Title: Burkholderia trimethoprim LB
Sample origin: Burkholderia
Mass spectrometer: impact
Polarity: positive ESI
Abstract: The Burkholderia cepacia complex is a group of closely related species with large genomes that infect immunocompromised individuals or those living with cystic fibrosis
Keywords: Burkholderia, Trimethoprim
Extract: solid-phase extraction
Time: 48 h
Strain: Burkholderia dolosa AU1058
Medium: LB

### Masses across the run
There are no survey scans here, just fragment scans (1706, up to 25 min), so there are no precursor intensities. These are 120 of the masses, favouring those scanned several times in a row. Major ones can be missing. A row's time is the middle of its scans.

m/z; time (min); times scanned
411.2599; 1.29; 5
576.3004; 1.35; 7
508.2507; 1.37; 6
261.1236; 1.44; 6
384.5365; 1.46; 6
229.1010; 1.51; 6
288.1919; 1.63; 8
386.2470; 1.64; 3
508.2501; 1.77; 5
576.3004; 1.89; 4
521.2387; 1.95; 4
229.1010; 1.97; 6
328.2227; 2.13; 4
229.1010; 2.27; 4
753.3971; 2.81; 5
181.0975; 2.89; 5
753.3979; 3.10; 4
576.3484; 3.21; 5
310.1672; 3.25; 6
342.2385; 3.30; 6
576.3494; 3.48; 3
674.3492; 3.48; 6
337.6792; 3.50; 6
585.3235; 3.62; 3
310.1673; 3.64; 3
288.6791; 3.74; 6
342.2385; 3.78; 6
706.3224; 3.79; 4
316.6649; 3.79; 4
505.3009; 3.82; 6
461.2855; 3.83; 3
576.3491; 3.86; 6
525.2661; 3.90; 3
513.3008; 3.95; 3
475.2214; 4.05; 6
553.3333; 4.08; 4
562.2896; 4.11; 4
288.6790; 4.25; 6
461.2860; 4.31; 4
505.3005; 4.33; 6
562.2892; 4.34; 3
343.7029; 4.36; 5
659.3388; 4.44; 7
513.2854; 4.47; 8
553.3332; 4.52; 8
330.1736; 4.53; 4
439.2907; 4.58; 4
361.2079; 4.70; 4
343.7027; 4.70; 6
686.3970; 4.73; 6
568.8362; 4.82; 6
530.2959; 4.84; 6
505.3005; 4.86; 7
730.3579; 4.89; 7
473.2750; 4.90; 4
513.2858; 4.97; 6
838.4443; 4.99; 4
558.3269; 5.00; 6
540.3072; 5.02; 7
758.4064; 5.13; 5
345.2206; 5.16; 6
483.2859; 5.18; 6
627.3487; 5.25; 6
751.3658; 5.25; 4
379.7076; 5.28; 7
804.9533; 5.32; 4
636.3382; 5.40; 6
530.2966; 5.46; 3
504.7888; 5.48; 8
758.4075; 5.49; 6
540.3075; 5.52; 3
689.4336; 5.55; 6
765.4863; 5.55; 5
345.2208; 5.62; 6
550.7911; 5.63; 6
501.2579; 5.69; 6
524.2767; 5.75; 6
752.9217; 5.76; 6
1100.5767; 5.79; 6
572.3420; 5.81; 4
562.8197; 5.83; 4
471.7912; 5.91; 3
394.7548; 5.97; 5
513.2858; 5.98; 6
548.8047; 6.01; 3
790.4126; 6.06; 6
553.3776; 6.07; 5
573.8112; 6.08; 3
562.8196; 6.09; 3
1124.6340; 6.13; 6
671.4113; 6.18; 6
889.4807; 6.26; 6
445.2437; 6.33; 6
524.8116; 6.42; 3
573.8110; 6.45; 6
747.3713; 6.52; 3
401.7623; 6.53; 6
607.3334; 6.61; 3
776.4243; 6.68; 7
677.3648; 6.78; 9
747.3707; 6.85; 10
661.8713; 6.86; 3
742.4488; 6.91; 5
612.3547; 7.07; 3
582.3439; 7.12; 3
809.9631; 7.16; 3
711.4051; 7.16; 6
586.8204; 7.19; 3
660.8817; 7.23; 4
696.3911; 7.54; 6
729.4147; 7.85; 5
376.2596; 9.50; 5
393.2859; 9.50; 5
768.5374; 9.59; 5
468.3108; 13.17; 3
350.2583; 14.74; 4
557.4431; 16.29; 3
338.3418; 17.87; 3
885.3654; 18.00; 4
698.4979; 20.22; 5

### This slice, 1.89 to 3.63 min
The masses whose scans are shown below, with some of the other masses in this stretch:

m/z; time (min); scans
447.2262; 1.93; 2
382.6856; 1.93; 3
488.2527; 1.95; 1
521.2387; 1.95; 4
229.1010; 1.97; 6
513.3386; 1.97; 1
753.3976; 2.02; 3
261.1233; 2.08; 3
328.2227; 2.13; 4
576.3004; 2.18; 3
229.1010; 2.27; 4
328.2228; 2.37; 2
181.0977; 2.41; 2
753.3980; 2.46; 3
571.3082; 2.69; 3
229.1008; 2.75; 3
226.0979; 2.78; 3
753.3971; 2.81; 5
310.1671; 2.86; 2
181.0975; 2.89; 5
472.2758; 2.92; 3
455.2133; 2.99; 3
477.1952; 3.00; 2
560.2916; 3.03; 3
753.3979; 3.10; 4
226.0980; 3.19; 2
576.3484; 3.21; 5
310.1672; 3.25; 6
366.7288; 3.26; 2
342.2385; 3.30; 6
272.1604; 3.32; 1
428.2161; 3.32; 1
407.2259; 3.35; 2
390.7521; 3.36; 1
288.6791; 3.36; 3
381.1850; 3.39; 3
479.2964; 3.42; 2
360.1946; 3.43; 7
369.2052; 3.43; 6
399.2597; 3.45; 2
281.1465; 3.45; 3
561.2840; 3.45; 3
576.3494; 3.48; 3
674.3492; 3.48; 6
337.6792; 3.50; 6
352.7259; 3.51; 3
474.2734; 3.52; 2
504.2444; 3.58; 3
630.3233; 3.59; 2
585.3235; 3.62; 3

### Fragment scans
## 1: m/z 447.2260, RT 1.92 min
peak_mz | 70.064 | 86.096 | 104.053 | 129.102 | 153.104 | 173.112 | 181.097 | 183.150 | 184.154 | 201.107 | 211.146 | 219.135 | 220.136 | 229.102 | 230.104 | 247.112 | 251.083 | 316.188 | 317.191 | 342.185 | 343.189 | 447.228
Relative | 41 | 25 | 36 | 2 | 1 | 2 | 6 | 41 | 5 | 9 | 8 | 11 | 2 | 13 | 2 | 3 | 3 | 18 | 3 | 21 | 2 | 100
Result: C19H35N4O6S+; most likely C19H34N4O6S as [M+H]+. No structure assigned. (p = 1.00).
Fragment ions:
447.228 = C19H35N4O6S+ (precursor)
342.185 = C16H28N3O3S+ (loss of C3H7NO3)
316.188 = C14H26N3O5+ (loss of C5H9NOS)
247.112 = C10H19N2O3S+
219.135 = C9H19N2O4+
201.107 = C9H17N2OS+
181.097 = C9H13N2O2+
129.102 = C6H13N2O+
104.053 = C4H10NS+
86.096 = C5H12N+
Structure candidates for C19H34N4O6S [M+H]+, most likely first:
CCC(C)C(NC(=O)C1CCCN1C(=O)C(N)CCSC)C(=O)NC(CO)C(=O)O (in silico) (0.08)
CSCCC(N)C(=O)N1CCCC1C(=O)NC(CC(C)C)C(=O)NC(CO)C(=O)O (in silico) (0.06)
none of these (0.86)

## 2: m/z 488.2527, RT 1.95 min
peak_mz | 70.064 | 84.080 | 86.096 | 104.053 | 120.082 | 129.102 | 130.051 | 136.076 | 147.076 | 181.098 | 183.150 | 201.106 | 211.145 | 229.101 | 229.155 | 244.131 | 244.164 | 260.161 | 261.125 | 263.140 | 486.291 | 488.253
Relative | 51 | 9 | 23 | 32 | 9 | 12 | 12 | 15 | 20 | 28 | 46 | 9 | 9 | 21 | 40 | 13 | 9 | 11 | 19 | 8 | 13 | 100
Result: C21H38N5O6S+; most likely C21H37N5O6S as [M+H]+. No structure assigned. (p = 0.94). Class: Polypeptides.
Fragment ions:
488.253 = C21H38N5O6S+ (precursor)
263.140 = C14H19N2O3+
261.125 = C14H17N2O3+
260.161 = C11H22N3O4+
244.131 = C10H18N3O4+
211.145 = C11H19N2O2+
201.106 = C9H17N2OS+
181.098 = C9H13N2O2+
147.076 = C5H11N2O3+
136.076 = C8H10NO+
130.051 = C5H8NO3+
129.102 = C6H13N2O+
104.053 = C4H10NS+
84.080 = C5H10N+
Structure candidates for C21H37N5O6S [M+H]+, most likely first:
CCC(C)C(NC(=O)C1CCCN1C(=O)C(N)CCSC)C(=O)NC(CCC(N)=O)C(=O)O (in silico) (0.09)
CSCCC(N)C(=O)N1CCCC1C(=O)NC(CC(C)C)C(=O)NC(CCC(N)=O)C(=O)O (in silico) (0.03)
none of these (0.88)

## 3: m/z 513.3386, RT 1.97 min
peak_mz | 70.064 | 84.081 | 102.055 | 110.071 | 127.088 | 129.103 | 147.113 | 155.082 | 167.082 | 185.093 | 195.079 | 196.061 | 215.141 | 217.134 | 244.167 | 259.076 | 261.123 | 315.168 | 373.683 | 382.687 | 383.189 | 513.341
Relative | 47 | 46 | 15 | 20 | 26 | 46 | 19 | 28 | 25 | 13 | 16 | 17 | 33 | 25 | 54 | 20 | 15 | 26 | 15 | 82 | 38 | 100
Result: Fragments with one fitting formula: 167.082 C8H11N2O2+, 147.113 C6H15N2O2+, 129.103 C6H13N2O+, 110.071 C5H8N3+, 102.055 C4H8NO2+, 84.081 C5H10N+. No formula scored well. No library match.

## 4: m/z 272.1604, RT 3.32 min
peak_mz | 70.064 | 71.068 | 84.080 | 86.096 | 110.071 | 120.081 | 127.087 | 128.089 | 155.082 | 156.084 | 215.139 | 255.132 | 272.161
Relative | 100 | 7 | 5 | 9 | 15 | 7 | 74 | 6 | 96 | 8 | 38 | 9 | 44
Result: Ion formula C12H22N3O4+; adduct and structure open. (p = 1.00). Class: Polypeptides.
Fragment ions:
272.161 = C12H22N3O4+ (precursor)
215.139 = C10H19N2O3+ (loss of C2H3NO)
155.082 = C7H11N2O2+ (loss of C5H11NO2)
127.087 = C6H11N2O+ (loss of C6H11NO3)
110.071 = C5H8N3+ (loss of C7H14O4)
86.096 = C5H12N+ (loss of C7H10N2O4)

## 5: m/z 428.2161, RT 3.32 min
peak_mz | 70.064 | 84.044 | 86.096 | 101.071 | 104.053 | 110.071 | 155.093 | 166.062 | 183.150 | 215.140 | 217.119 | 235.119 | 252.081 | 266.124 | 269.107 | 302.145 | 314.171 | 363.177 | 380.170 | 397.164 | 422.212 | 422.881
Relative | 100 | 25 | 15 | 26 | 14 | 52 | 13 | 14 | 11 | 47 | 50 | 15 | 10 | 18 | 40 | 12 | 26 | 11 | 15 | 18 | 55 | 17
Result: Fragments with one fitting formula: 155.093 C6H11N4O+, 110.071 C5H8N3+, 101.071 C4H9N2O+, 86.096 C5H12N+. No formula scored well. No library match.

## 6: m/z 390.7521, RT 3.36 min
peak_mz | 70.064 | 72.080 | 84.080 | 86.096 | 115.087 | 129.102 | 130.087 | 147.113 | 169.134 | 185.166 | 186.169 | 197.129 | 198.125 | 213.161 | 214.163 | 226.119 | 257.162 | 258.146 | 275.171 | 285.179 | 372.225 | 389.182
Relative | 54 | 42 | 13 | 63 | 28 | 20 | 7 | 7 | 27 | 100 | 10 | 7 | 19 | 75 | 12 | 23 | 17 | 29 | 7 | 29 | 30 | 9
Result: Fragments with one fitting formula: 169.134 C9H17N2O+, 147.113 C6H15N2O2+, 130.087 C6H12NO2+, 129.102 C6H13N2O+, 115.087 C5H11N2O+, 86.096 C5H12N+, 84.080 C5H10N+. No formula scored well. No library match.

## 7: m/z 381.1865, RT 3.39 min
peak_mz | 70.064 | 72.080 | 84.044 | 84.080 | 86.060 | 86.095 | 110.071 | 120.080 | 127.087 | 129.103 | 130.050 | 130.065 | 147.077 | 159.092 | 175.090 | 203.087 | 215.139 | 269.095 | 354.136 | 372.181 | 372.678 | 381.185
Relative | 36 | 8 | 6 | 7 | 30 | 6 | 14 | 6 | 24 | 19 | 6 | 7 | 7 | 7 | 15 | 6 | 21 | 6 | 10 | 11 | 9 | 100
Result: Fragments with one fitting formula: 159.092 C10H11N2+, 147.077 C5H11N2O3+, 130.065 C9H8N+, 130.050 C5H8NO3+, 129.103 C6H13N2O+, 86.060 C4H8NO+, 84.044 C4H6NO+. No formula scored well. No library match.

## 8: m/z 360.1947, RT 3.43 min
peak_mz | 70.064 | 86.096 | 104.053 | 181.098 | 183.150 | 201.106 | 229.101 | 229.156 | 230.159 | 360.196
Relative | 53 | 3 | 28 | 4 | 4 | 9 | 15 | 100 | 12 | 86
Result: C16H30N3O4S+; most likely C16H29N3O4S as [M+H]+. No structure assigned. (p = 0.89).
Fragment ions:
360.196 = C16H30N3O4S+ (precursor)
229.101 = C10H17N2O2S+ (loss of C6H13NO2)
201.106 = C9H17N2OS+ (loss of C7H13NO3)
181.098 = C9H13N2O2+ (loss of C7H17NO2S)
104.053 = C4H10NS+
70.064 = C4H8N+
Structure candidates for C16H29N3O4S [M+H]+, most likely first:
Met-Pro-Leu, CSCCC(N)C(=O)N1CCCC1C(=O)NC(CC(C)C)C(=O)O (0.20)
Met-Pro-Ile, CCC(C)C(NC(=O)C1CCCN1C(=O)C(N)CCSC)C(=O)O (0.17)
none of these (0.63)

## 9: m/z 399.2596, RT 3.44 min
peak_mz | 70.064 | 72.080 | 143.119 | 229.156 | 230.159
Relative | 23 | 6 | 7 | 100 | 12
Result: Tentatively CCC(C)C(NC(=O)C1CCCN1C(=O)C(NC(=O)C(C)N)C(C)C)C(=O)O or a related isomer (C19H34N4O5, [M+H]+). (p = 0.52).
Fragment ions:
143.119 = C7H15N2O+
70.064 = C4H8N+
Structure candidates for C19H34N4O5 [M+H]+, most likely first:
CCC(C)C(NC(=O)C1CCCN1C(=O)C(NC(=O)C(C)N)C(C)C)C(=O)O (0.36)
CC(C)CC(NC(=O)C1CCCN1C(=O)C(NC(=O)C(C)N)C(C)C)C(=O)O (in silico) (0.03)
none of these (0.61)

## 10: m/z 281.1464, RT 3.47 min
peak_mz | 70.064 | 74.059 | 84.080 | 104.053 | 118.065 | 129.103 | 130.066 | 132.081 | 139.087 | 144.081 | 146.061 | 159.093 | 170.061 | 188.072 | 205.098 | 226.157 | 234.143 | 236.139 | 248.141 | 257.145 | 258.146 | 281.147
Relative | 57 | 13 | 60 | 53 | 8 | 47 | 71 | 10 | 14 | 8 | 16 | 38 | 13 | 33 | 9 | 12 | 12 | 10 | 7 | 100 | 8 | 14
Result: Fragments with one fitting formula: 139.087 C7H11N2O+, 129.103 C6H13N2O+, 84.080 C5H10N+. No formula scored well. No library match.

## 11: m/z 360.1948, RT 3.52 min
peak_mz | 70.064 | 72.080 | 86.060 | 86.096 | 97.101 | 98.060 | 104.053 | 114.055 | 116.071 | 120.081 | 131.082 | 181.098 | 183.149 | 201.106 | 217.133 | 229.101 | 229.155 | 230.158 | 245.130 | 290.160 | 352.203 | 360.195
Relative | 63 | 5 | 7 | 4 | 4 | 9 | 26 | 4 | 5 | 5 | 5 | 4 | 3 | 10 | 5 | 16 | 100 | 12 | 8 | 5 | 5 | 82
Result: C16H30N3O4S+; most likely C16H29N3O4S as [M+H]+. No structure assigned. (p = 0.76).
Fragment ions:
360.195 = C16H30N3O4S+ (precursor)
245.130 = C14H17N2O2+
229.101 = C10H17N2O2S+ (loss of C6H13NO2)
217.133 = C13H17N2O+
201.106 = C9H17N2OS+ (loss of C7H13NO3)
131.082 = C5H11N2O2+
116.071 = C5H10NO2+
104.053 = C4H10NS+
98.060 = C5H8NO+
86.060 = C4H8NO+
72.080 = C4H10N+
Structure candidates for C16H29N3O4S [M+H]+, most likely first:
Met-Pro-Ile, CCC(C)C(NC(=O)C1CCCN1C(=O)C(N)CCSC)C(=O)O (0.19)
Met-Pro-Leu, CSCCC(N)C(=O)N1CCCC1C(=O)NC(CC(C)C)C(=O)O (0.08)
Met-Ile-Pro, CCC(C)C(NC(=O)C(N)CCSC)C(=O)N1CCCC1C(=O)O (0.07)
Met-Leu-Pro, CSCCC(N)C(=O)NC(CC(C)C)C(=O)N1CCCC1C(=O)O (0.03)
none of these (0.63)

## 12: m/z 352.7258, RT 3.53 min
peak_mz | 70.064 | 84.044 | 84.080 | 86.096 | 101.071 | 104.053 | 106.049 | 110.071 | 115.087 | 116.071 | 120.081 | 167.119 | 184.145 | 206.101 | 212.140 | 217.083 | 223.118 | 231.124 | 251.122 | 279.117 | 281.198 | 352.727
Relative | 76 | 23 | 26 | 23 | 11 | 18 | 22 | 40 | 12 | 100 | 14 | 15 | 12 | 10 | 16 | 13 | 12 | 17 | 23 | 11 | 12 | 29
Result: Fragments with one fitting formula: 116.071 C5H10NO2+, 115.087 C5H11N2O+, 110.071 C5H8N3+, 106.049 C3H8NO3+, 101.071 C4H9N2O+, 84.080 C5H10N+. No formula scored well. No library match.

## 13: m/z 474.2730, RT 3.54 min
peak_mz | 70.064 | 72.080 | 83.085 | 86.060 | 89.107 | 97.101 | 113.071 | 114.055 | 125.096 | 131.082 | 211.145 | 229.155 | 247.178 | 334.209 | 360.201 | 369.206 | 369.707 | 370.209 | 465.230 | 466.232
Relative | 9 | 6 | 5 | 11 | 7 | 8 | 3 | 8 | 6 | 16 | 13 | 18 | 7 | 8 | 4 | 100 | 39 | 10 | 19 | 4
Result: Fragments with one fitting formula: 131.082 C5H11N2O2+, 114.055 C5H8NO2+, 97.101 C7H13+, 89.107 C4H13N2+, 86.060 C4H8NO+. No formula scored well. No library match.

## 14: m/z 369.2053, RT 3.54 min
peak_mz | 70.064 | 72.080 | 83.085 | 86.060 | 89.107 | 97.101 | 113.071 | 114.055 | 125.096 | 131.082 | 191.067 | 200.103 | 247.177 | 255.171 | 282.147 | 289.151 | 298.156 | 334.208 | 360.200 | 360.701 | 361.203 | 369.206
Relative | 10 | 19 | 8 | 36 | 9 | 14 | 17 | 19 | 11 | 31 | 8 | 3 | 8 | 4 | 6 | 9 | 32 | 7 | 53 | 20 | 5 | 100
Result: Fragments with one fitting formula: 131.082 C5H11N2O2+, 125.096 C8H13O+, 114.055 C5H8NO2+, 113.071 C5H9N2O+, 97.101 C7H13+, 89.107 C4H13N2+. No formula scored well. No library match.

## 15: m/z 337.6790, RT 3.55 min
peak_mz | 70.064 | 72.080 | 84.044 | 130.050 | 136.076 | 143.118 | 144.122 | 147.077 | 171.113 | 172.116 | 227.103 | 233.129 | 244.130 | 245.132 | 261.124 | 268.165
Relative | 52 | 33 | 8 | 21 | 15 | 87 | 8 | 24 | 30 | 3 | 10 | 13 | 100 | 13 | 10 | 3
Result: Fragments with one fitting formula: 136.076 C8H10NO+, 130.050 C5H8NO3+, 84.044 C4H6NO+. No formula scored well. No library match.

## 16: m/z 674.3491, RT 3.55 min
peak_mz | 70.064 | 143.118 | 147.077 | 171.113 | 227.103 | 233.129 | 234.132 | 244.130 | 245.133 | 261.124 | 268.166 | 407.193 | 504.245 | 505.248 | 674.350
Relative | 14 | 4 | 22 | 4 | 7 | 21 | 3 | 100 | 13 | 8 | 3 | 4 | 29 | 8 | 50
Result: Tentatively CC(N)C(=O)NC(C(=O)N1CCCC1C(=O)NC(Cc1ccc(O)cc1)C(=O)N1CCCC1C(=O)NC(CCC(N)=O)C(=O)O)C(C)C or a related isomer (C32H47N7O9, [M+H]+). (p = 0.51).
Fragment ions:
674.350 = C32H48N7O9+ (precursor)
504.245 = C24H34N5O7+ (loss of C8H14N2O2)
261.124 = C14H17N2O3+
244.130 = C10H18N3O4+
233.129 = C13H17N2O2+
227.103 = C10H15N2O4+
171.113 = C8H15N2O2+
147.077 = C5H11N2O3+
143.118 = C7H15N2O+

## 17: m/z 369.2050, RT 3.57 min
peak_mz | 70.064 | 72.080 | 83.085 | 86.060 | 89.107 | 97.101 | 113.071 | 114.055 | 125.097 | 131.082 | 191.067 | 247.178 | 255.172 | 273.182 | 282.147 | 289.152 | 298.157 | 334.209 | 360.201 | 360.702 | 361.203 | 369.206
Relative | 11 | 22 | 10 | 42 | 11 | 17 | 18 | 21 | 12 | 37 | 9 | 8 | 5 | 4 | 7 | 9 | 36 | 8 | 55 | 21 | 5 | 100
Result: Fragments with one fitting formula: 131.082 C5H11N2O2+, 125.097 C8H13O+, 114.055 C5H8NO2+, 113.071 C5H9N2O+, 97.101 C7H13+, 89.107 C4H13N2+, 86.060 C4H8NO+, 83.085 C6H11+. No formula scored well. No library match.

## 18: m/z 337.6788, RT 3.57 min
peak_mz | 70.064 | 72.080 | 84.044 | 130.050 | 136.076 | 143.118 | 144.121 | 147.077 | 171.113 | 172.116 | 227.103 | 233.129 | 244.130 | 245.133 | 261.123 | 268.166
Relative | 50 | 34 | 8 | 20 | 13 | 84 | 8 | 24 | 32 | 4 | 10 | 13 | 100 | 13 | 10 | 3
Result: Fragments with one fitting formula: 136.076 C8H10NO+, 130.050 C5H8NO3+, 84.044 C4H6NO+. No formula scored well. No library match.

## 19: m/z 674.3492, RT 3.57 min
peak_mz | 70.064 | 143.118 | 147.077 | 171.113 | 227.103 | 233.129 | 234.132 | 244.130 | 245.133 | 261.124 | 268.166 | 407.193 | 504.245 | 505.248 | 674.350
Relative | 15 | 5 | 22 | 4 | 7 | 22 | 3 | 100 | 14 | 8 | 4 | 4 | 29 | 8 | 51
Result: Tentatively CC(N)C(=O)NC(C(=O)N1CCCC1C(=O)NC(Cc1ccc(O)cc1)C(=O)N1CCCC1C(=O)NC(CCC(N)=O)C(=O)O)C(C)C or a related isomer (C32H47N7O9, [M+H]+). (p = 0.51).
Fragment ions:
674.350 = C32H48N7O9+ (precursor)
261.124 = C14H17N2O3+
244.130 = C10H18N3O4+
233.129 = C13H17N2O2+
227.103 = C10H15N2O4+
171.113 = C8H15N2O2+
147.077 = C5H11N2O3+
143.118 = C7H15N2O+

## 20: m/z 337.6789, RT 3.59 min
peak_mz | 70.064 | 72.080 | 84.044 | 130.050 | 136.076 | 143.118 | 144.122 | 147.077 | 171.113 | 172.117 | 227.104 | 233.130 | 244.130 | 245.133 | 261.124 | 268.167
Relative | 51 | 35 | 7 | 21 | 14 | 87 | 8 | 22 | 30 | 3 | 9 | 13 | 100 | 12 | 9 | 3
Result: Fragments with one fitting formula: 136.076 C8H10NO+, 130.050 C5H8NO3+, 84.044 C4H6NO+. No formula scored well. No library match.

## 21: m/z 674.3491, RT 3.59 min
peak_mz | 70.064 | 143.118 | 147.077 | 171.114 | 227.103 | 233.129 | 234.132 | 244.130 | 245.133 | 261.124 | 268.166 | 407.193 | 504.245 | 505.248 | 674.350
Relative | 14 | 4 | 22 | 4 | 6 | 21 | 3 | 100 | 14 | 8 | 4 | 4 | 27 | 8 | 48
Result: Tentatively CC(N)C(=O)NC(C(=O)N1CCCC1C(=O)NC(Cc1ccc(O)cc1)C(=O)N1CCCC1C(=O)NC(CCC(N)=O)C(=O)O)C(C)C or a related isomer (C32H47N7O9, [M+H]+). (p = 0.51).
Fragment ions:
674.350 = C32H48N7O9+ (precursor)
504.245 = C24H34N5O7+ (loss of C8H14N2O2)
261.124 = C14H17N2O3+
233.129 = C13H17N2O2+
227.103 = C10H15N2O4+
171.114 = C8H15N2O2+
147.077 = C5H11N2O3+
143.118 = C7H15N2O+
Structure candidates for C32H47N7O9 [M+H]+, most likely first:
CC(N)C(=O)NC(C(=O)N1CCCC1C(=O)NC(Cc1ccc(O)cc1)C(=O)N1CCCC1C(=O)NC(CCC(N)=O)C(=O)O)C(C)C (0.19)
none of these (0.81)

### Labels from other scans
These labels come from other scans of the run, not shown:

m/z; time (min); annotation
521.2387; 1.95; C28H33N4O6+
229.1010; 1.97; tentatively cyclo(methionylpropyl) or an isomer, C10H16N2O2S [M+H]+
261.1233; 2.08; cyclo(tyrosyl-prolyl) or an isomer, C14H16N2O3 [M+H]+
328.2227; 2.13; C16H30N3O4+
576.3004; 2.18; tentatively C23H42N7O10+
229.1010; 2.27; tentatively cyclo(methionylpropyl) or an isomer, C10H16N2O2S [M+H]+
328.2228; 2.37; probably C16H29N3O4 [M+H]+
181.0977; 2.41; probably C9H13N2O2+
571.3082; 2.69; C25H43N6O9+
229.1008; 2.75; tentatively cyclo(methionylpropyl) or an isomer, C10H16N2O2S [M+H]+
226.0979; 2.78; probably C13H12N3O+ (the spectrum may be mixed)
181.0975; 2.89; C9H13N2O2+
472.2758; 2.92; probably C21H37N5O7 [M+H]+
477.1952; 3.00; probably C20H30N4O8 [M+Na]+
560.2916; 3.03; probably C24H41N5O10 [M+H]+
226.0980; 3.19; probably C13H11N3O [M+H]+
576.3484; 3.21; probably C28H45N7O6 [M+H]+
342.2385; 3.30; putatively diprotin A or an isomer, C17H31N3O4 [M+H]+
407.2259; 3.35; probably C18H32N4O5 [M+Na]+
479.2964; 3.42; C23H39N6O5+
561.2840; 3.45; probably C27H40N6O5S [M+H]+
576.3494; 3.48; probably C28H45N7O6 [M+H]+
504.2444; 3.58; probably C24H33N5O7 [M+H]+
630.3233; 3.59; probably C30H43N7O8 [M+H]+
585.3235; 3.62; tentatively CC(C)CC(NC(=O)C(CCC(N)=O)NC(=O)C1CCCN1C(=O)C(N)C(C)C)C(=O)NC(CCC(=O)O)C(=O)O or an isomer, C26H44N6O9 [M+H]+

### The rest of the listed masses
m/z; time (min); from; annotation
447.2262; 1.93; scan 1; probably C19H34N4O6S [M+H]+
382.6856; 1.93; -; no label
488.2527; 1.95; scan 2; probably C21H37N5O6S [M+H]+
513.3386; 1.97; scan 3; no label
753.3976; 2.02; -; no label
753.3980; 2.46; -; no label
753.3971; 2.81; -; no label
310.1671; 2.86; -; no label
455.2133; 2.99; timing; probably [M+H]+ of the molecule that gives 477.1952 (C20H30N4O8)
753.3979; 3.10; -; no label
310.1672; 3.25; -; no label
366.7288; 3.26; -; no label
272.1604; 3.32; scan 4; C12H22N3O4+
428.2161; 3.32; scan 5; no label
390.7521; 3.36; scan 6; no label
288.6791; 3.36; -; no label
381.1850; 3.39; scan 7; no label
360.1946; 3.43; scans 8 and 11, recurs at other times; probably C16H29N3O4S [M+H]+ (perhaps background, or a peak's tail)
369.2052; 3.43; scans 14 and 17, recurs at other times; no label (perhaps background, or a peak's tail)
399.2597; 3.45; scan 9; tentatively CCC(C)C(NC(=O)C1CCCN1C(=O)C(NC(=O)C(C)N)C(C)C)C(=O)O or an isomer, C19H34N4O5 [M+H]+
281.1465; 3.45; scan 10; no label
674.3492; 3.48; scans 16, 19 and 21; tentatively CC(N)C(=O)NC(C(=O)N1CCCC1C(=O)NC(Cc1ccc(O)cc1)C(=O)N1CCCC1C(=O)NC(CCC(N)=O)C(=O)O)C(C)C or an isomer, C32H47N7O9 [M+H]+
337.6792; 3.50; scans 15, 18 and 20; no label
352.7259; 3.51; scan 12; no label
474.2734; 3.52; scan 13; no label

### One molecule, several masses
- At 3.00 min, 2 masses probably come from one molecule, C20H30N4O8: 477.1952 [M+Na]+ and 455.2133 [M+H]+.